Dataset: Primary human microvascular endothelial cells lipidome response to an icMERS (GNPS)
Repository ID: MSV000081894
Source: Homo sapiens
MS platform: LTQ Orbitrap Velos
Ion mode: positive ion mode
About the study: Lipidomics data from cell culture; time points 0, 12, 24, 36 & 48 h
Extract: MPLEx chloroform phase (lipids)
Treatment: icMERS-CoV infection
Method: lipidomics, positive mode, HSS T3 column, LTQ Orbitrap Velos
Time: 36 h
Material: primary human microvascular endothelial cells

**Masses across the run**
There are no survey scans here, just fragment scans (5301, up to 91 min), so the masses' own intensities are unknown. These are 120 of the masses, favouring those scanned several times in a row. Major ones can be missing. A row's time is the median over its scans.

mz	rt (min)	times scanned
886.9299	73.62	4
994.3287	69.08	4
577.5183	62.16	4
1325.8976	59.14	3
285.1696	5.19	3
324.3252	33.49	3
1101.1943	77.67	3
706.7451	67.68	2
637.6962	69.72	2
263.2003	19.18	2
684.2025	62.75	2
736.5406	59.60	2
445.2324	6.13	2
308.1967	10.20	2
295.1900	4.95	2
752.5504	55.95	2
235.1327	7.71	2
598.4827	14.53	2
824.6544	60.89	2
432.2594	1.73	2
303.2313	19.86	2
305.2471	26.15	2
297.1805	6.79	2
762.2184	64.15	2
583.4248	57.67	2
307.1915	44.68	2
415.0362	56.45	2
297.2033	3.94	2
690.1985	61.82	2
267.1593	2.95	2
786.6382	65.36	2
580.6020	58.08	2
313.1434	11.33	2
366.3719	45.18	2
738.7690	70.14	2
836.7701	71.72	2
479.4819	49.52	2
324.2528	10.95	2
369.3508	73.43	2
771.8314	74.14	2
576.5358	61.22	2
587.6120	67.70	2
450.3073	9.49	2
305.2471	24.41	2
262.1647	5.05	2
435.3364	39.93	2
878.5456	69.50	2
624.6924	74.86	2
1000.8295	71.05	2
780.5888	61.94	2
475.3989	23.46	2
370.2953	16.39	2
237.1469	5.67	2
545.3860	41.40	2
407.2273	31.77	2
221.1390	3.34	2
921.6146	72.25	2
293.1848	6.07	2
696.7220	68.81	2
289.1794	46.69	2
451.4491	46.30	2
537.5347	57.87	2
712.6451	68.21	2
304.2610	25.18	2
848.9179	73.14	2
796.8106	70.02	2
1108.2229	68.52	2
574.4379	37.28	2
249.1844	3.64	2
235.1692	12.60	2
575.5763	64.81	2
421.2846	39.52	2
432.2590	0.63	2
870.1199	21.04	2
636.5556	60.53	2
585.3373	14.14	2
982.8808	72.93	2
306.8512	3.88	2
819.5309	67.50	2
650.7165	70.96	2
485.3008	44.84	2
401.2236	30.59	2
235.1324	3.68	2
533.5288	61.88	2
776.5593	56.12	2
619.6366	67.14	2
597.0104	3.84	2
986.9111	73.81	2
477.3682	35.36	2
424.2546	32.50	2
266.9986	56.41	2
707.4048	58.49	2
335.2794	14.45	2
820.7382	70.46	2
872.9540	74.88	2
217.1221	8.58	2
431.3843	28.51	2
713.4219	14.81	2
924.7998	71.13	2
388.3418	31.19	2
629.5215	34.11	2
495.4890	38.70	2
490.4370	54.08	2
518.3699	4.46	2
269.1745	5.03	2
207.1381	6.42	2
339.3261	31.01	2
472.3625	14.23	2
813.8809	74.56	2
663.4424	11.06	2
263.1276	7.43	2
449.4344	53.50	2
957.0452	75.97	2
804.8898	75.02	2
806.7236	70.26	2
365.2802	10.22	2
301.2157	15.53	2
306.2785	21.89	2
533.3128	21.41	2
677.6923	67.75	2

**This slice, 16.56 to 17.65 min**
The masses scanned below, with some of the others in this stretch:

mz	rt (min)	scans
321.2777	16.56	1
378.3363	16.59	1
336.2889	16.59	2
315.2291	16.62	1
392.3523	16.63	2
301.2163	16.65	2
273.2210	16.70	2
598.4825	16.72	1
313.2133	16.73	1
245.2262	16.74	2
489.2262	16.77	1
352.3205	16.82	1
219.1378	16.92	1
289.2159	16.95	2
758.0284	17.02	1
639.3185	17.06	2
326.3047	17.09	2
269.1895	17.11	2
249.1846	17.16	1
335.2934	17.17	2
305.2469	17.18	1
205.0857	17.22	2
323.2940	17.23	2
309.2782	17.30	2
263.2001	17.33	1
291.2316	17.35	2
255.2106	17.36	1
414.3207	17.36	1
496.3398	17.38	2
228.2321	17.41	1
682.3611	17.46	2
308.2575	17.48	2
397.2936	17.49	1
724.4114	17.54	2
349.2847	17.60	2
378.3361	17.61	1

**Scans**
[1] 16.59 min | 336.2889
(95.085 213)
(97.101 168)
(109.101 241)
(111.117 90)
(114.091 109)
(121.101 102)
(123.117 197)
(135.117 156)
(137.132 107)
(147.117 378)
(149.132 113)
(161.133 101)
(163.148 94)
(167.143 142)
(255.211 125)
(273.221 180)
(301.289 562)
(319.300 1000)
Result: Composition C21H38NO2+; not identified further.
Assigned peaks:
  95.085 C7H11+
  97.101 C7H13+
  109.101 C8H13+
  111.117 C8H15+
  121.101 C9H13+
  123.117 C9H15+
  135.117 C10H15+
  137.132 C10H17+
  147.117 C11H15+
  149.132 C11H17+
  161.133 C12H17+
  163.148 C12H19+
  167.143 C11H19O+
  255.211 C19H27+
  273.221 C19H29O+

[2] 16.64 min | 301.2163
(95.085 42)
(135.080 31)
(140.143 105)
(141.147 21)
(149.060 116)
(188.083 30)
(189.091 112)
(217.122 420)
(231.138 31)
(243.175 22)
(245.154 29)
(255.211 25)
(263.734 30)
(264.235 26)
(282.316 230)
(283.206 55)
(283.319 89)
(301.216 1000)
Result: Ion C20H29O2+, likely [M+H]+ of C20H28O2; structure open.
Assigned peaks:
  95.085 C7H11+
  135.080 C9H11O+
  149.060 C9H9O2+
  189.091 C12H13O2+
  217.122 C14H17O2+ (C6H12 lost)
  231.138 C15H19O2+ (C5H10 lost)
  243.175 C17H23O+ (C3H6O lost)
  245.154 C16H21O2+ (C4H8 lost)
  255.211 C19H27+ (CH2O2 lost)
  283.206 C20H27O+ (H2O lost)
  301.216 precursor

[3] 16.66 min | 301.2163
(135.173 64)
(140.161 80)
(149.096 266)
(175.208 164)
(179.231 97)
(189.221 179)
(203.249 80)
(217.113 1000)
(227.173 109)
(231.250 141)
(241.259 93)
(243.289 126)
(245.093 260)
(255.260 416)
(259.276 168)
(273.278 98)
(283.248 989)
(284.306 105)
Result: Composition C20H29O2+; not identified further. This scan alone may not settle the call. Some main peaks are unassigned, so the spectrum may be mixed.

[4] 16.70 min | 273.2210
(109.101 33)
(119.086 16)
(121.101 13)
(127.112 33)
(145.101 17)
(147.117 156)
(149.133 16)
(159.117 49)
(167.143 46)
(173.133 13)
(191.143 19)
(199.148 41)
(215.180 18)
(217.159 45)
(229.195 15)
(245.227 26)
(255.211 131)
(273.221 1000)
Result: Composition C19H29O+; not identified further.
Assigned peaks:
  109.101 C8H13+
  119.086 C9H11+
  121.101 C9H13+
  127.112 C8H15O+
  145.101 C11H13+
  147.117 C11H15+
  149.133 C11H17+
  159.117 C12H15+
  167.143 C11H19O+
  173.133 C13H17+
  191.143 C13H19O+ (C6H10 lost)
  199.148 C15H19+ (C4H10O lost)
  215.180 C16H23+ (C3H6O lost)
  217.159 C15H21O+ (C4H8 lost)
  229.195 C17H25+ (C2H4O lost)
  245.227 C18H29+ (CO lost)
  255.211 C19H27+ (H2O lost)
  273.221 precursor

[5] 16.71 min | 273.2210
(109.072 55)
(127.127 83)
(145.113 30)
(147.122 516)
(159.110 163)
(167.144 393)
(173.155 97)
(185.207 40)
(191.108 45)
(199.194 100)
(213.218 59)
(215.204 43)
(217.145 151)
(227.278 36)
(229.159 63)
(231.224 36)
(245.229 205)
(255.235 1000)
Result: Composition C19H29O+; not identified further. This scan alone may not settle the call. Some main peaks are unassigned, so the spectrum may be mixed.

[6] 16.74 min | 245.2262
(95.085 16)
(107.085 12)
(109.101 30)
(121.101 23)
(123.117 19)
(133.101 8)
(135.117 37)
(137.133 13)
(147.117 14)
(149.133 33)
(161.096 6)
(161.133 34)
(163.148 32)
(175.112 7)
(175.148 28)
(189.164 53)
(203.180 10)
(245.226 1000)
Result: Composition C18H29+; not identified further.
Assigned peaks:
  95.085 C7H11+
  107.085 C8H11+
  109.101 C8H13+
  121.101 C9H13+
  123.117 C9H15+
  133.101 C10H13+
  135.117 C10H15+
  137.133 C10H17+
  147.117 C11H15+ (C7H14 lost)
  149.133 C11H17+ (C7H12 lost)
  161.133 C12H17+ (C6H12 lost)
  163.148 C12H19+ (C6H10 lost)
  175.148 C13H19+ (C5H10 lost)
  189.164 C14H21+ (C4H8 lost)
  203.180 C15H23+ (C3H6 lost)
  245.226 precursor

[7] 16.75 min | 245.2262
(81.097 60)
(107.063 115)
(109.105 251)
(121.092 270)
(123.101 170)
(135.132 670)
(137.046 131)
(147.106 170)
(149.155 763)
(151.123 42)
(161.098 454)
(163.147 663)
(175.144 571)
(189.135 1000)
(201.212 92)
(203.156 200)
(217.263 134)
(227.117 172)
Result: Composition C18H29+; not identified further. This scan alone may not settle the call. Some main peaks are unassigned, so the spectrum may be mixed.

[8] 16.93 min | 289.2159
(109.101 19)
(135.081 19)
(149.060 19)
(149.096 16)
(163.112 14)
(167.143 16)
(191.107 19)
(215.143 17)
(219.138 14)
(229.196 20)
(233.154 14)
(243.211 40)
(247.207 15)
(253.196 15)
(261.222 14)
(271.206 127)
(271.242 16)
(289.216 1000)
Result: Composition C19H29O2+; not identified further.
Assigned peaks:
  109.101 C8H13+
  135.081 C9H11O+
  149.060 C9H9O2+
  149.096 C10H13O+
  163.112 C11H15O+
  167.143 C11H19O+
  191.107 C12H15O2+ (C7H14 lost)
  215.143 C15H19O+ (C4H10O lost)
  219.138 C14H19O2+ (C5H10 lost)
  229.196 C17H25+ (C2H4O2 lost)
  233.154 C15H21O2+ (C4H8 lost)
  243.211 C18H27+ (CH2O2 lost)
  247.207 C17H27O+ (C2H2O lost)
  253.196 C19H25+ (2 H2O lost)
  261.222 C18H29O+ (CO lost)
  271.206 C19H27O+ (H2O lost)
  289.216 precursor

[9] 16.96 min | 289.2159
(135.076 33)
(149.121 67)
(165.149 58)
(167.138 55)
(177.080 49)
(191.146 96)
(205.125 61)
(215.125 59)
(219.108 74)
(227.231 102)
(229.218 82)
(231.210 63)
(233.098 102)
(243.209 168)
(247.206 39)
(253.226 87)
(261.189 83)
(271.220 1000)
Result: Ion formula probably C19H29O2+. Some main peaks are unassigned, so the spectrum may be mixed.

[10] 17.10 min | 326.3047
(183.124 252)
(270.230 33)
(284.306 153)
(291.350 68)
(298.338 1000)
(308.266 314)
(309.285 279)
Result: Composition C20H40NO2+; not identified further. This scan alone may not settle the call. Some main peaks are unassigned, so the spectrum may be mixed.

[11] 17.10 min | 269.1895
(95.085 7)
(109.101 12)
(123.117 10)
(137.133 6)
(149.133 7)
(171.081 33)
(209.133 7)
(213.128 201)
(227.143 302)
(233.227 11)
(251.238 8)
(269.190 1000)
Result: Composition C19H25O+; not identified further.
Assigned peaks:
  171.081 C12H11O+ (C7H14 lost)
  213.128 C15H17O+ (C4H8 lost)
  227.143 C16H19O+ (C3H6 lost)
  269.190 precursor

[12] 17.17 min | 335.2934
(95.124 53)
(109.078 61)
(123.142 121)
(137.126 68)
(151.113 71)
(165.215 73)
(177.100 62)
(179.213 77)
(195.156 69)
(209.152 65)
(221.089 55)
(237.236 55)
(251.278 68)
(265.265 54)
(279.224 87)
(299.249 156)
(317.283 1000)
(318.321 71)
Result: Ion formula probably C22H39O2+.
Assigned peaks:
  317.283 C22H37O+ (H2O lost)

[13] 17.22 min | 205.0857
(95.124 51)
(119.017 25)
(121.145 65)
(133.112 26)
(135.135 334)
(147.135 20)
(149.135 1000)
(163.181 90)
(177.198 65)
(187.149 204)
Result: Composition C12H13O3+; not identified further. This scan alone may not settle the call. Some main peaks are unassigned, so the spectrum may be mixed.

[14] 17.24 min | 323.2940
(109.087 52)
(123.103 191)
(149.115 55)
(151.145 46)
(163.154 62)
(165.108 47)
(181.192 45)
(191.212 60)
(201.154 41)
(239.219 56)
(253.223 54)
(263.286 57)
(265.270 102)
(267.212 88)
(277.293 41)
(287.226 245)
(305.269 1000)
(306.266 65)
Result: Composition C21H39O2+; not identified further. This scan alone may not settle the call. Some main peaks are unassigned, so the spectrum may be mixed.

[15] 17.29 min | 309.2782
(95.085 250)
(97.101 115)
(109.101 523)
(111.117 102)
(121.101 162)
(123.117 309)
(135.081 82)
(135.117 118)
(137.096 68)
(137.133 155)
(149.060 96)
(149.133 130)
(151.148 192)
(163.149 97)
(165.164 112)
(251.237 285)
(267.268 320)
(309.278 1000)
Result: Ion C20H37O2+, likely [M+H]+ of C20H36O2; structure open.
Assigned peaks:
  95.085 C7H11+
  97.101 C7H13+
  109.101 C8H13+
  111.117 C8H15+
  121.101 C9H13+
  123.117 C9H15+
  135.081 C9H11O+
  135.117 C10H15+
  137.096 C9H13O+
  137.133 C10H17+
  149.133 C11H17+
  151.148 C11H19+
  163.149 C12H19+
  165.164 C12H21+
  251.237 C17H31O+ (C3H6O lost)
  267.268 C18H35O+ (C2H2O lost)
  309.278 precursor

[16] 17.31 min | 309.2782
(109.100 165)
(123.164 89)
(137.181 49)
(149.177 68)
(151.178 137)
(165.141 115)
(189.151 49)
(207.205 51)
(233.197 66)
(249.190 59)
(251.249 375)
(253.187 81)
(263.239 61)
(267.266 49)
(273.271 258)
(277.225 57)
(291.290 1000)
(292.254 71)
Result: Composition C20H37O2+; not identified further. This scan alone may not settle the call. Some main peaks are unassigned, so the spectrum may be mixed.

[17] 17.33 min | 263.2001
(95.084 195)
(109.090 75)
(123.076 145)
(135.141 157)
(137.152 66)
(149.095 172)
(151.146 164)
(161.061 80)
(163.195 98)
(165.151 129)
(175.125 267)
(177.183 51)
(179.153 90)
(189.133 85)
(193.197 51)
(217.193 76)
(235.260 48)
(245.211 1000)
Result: Composition C17H27O2+; not identified further. This scan alone may not settle the call. Some main peaks are unassigned, so the spectrum may be mixed.

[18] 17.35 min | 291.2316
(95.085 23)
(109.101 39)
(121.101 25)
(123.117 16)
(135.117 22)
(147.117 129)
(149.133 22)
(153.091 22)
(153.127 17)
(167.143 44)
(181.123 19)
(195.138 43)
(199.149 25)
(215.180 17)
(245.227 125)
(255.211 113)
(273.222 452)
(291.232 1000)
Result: Ion C19H31O2+, likely [M+H]+ of C19H30O2; structure open.
Assigned peaks:
  95.085 C7H11+
  109.101 C8H13+
  121.101 C9H13+
  135.117 C10H15+
  147.117 C11H15+
  149.133 C11H17+
  153.091 C9H13O2+
  167.143 C11H19O+
  181.123 C11H17O2+
  195.138 C12H19O2+ (C7H12 lost)
  245.227 C18H29+ (CH2O2 lost)
  255.211 C19H27+ (2 H2O lost)
  273.222 C19H29O+ (H2O lost)
  291.232 precursor

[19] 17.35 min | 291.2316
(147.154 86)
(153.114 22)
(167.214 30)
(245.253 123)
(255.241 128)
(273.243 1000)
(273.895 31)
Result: Composition C19H31O2+; not identified further. This scan alone may not settle the call. Some main peaks are unassigned, so the spectrum may be mixed.

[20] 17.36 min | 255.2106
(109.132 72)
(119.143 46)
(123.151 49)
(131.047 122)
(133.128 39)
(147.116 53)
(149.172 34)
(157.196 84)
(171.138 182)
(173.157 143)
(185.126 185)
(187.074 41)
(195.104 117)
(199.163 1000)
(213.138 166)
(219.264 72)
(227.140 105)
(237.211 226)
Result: Ion formula probably C19H27+. May be an in-source fragment. Some main peaks are unassigned, so the spectrum may be mixed.

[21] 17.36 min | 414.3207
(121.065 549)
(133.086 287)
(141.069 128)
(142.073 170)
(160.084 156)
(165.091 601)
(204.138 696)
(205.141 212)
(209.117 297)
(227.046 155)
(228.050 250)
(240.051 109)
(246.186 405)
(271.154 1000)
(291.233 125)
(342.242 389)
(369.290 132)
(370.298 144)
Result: Composition C23H44NO5+; not identified further. This scan alone may not settle the call.
Assigned peaks:
  121.065 C8H9O+
  141.069 C11H9+
  165.091 C10H13O2+
  204.138 C13H18NO+
  209.117 C12H17O3+
  271.154 C14H23O5+

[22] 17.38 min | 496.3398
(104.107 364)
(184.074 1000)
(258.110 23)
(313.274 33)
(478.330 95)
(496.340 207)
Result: [M+H]+ of LPC 16:0, C24H50NO7P (rule-based lipid annotation). The spectrum gives chain length, not branching or attachment site.
Assigned peaks:
  104.107 C5H14NO+
  184.074 C5H15NO4P+
  478.330 C24H49NO6P+ (H2O lost)
  496.340 precursor

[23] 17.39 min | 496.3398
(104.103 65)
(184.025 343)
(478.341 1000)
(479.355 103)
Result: Composition C24H51NO7P+; not identified further. This scan alone may not settle the call. Some main peaks are unassigned, so the spectrum may be mixed.

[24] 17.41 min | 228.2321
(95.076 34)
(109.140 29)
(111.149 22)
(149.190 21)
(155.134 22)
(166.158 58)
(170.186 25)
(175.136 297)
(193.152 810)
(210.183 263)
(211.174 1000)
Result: Composition C14H30NO+; not identified further. This scan alone may not settle the call. Some main peaks are unassigned, so the spectrum may be mixed.

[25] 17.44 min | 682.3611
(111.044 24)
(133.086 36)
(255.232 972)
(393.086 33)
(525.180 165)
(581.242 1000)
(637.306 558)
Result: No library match. Formula candidates: C35H56NO10S+ 0.59; C31H56NO15+ 0.11. If C35H56NO10S+: fragment formulas: 637.306 C33H49O10S+, 581.242 C29H41O10S+, 525.180 C25H33O10S+, 255.232 C16H31O2+. Losses from the precursor: C2H7N to 637.306.

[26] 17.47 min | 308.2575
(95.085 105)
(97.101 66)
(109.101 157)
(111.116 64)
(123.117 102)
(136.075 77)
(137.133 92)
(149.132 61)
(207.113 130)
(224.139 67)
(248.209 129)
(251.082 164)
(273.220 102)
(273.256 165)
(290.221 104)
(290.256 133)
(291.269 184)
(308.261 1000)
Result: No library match. No formula scored well. Losses from the precursor: H2O + NH3 to 273.220. By mass alone: 149.132 C11H17+, 137.133 C10H17+, 123.117 C9H15+, 111.116 C8H15+, 109.101 C8H13+, 97.101 C7H13+, 95.085 C7H11+.

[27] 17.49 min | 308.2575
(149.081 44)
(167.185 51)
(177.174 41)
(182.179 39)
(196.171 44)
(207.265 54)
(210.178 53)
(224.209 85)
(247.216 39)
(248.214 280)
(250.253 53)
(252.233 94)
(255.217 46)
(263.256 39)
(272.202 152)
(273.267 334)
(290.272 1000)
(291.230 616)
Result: Ion formula probably C19H34NO2+. Some main peaks are unassigned, so the spectrum may be mixed.

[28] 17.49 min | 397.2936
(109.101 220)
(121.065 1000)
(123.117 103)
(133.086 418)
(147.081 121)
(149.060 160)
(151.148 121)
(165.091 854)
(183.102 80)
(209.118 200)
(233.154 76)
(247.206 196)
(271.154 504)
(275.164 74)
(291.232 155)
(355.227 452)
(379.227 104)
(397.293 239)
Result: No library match. Formula candidates: C23H41O5+ 0.70. If C23H41O5+: fragment formulas: 291.232 C19H31O2+, 271.154 C14H23O5+, 247.206 C17H27O+, 209.118 C12H17O3+, 183.102 C10H15O3+, 165.091 C10H13O2+, 151.148 C11H19+, 149.060 C9H9O2+, 147.081 C10H11O+, 123.117 C9H15+, 121.065 C8H9O+, 109.101 C8H13+.

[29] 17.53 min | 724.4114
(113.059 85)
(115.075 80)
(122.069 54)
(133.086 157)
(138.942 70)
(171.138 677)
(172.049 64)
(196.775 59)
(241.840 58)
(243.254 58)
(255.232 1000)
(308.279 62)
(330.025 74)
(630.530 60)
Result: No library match. No formula scored well. By mass alone: 171.138 C10H19O2+, 133.086 C6H13O3+. Often a marker: 133.086 (polyethylene glycol unit); isomers are possible.

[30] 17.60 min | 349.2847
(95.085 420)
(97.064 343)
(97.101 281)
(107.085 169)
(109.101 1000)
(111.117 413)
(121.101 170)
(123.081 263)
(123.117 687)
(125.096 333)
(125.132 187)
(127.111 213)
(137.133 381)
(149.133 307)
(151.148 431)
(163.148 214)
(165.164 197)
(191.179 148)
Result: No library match. Formula candidates: C21H37N2O2+ 0.62. The first would be C21H36N2O2 as [M+H]+. If C21H37N2O2+: peaks explained: 191.179 C14H23+, 165.164 C12H21+, 163.148 C12H19+, 151.148 C11H19+, 149.133 C11H17+, 137.133 C10H17+, 127.111 C8H15O+, 125.132 C9H17+, 125.096 C8H13O+, 123.117 C9H15+, 123.081 C8H11O+, 121.101 C9H13+, 111.117 C8H15+, 109.101 C8H13+, 107.085 C8H11+, 97.101 C7H13+, 97.064 C6H9O+, 95.085 C7H11+.

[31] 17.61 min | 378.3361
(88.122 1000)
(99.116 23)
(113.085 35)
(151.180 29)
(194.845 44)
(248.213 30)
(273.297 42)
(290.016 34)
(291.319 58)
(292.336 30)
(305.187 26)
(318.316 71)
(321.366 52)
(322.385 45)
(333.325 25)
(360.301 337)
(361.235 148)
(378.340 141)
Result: Ion formula probably C24H44NO2+. Some main peaks are unassigned, so the spectrum may be mixed.

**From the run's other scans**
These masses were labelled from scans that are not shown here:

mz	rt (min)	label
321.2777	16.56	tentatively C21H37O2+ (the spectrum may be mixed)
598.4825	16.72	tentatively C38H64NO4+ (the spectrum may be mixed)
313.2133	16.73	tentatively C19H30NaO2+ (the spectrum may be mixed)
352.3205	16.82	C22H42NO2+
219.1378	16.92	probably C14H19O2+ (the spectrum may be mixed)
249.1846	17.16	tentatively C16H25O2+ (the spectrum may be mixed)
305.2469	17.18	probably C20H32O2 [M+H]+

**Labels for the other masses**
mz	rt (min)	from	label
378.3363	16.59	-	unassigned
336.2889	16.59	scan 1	C21H38NO2+
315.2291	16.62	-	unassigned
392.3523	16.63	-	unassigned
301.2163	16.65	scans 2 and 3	probably C20H28O2 [M+H]+
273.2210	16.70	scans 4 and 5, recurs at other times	C19H29O+ (perhaps background, or a peak's tail)
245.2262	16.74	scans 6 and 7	C18H29+
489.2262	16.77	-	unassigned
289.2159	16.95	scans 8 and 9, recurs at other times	C19H29O2+ (perhaps background, or a peak's tail)
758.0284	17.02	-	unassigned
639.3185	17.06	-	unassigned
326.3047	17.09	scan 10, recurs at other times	probably C20H40NO2+ (the spectrum may be mixed) (perhaps background, or a peak's tail)
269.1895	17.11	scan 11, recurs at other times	C19H25O+ (perhaps background, or a peak's tail)
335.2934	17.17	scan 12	tentatively C22H39O2+
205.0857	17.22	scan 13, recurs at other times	probably C12H13O3+ (the spectrum may be mixed) (perhaps background, or a peak's tail)
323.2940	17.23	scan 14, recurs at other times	probably C21H39O2+ (the spectrum may be mixed) (perhaps background, or a peak's tail)
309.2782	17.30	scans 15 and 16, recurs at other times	probably C20H36O2 [M+H]+ (perhaps background, or a peak's tail)
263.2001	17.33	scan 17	probably C17H27O2+ (the spectrum may be mixed)
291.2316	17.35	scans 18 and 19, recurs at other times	probably C19H30O2 [M+H]+ (perhaps background, or a peak's tail)
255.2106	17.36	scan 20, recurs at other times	tentatively C19H27+ (the spectrum may be mixed) (perhaps background, or a peak's tail)
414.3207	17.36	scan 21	probably C23H44NO5+
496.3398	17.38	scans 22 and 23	LPC 16:0, C24H50NO7P [M+H]+
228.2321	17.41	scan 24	probably C14H30NO+ (the spectrum may be mixed)
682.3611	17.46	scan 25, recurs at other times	unassigned (perhaps background, or a peak's tail)
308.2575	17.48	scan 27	tentatively C19H34NO2+ (the spectrum may be mixed)
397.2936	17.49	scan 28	unassigned
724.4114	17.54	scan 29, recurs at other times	unassigned (perhaps background, or a peak's tail)
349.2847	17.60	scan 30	unassigned
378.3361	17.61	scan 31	tentatively C24H44NO2+ (the spectrum may be mixed)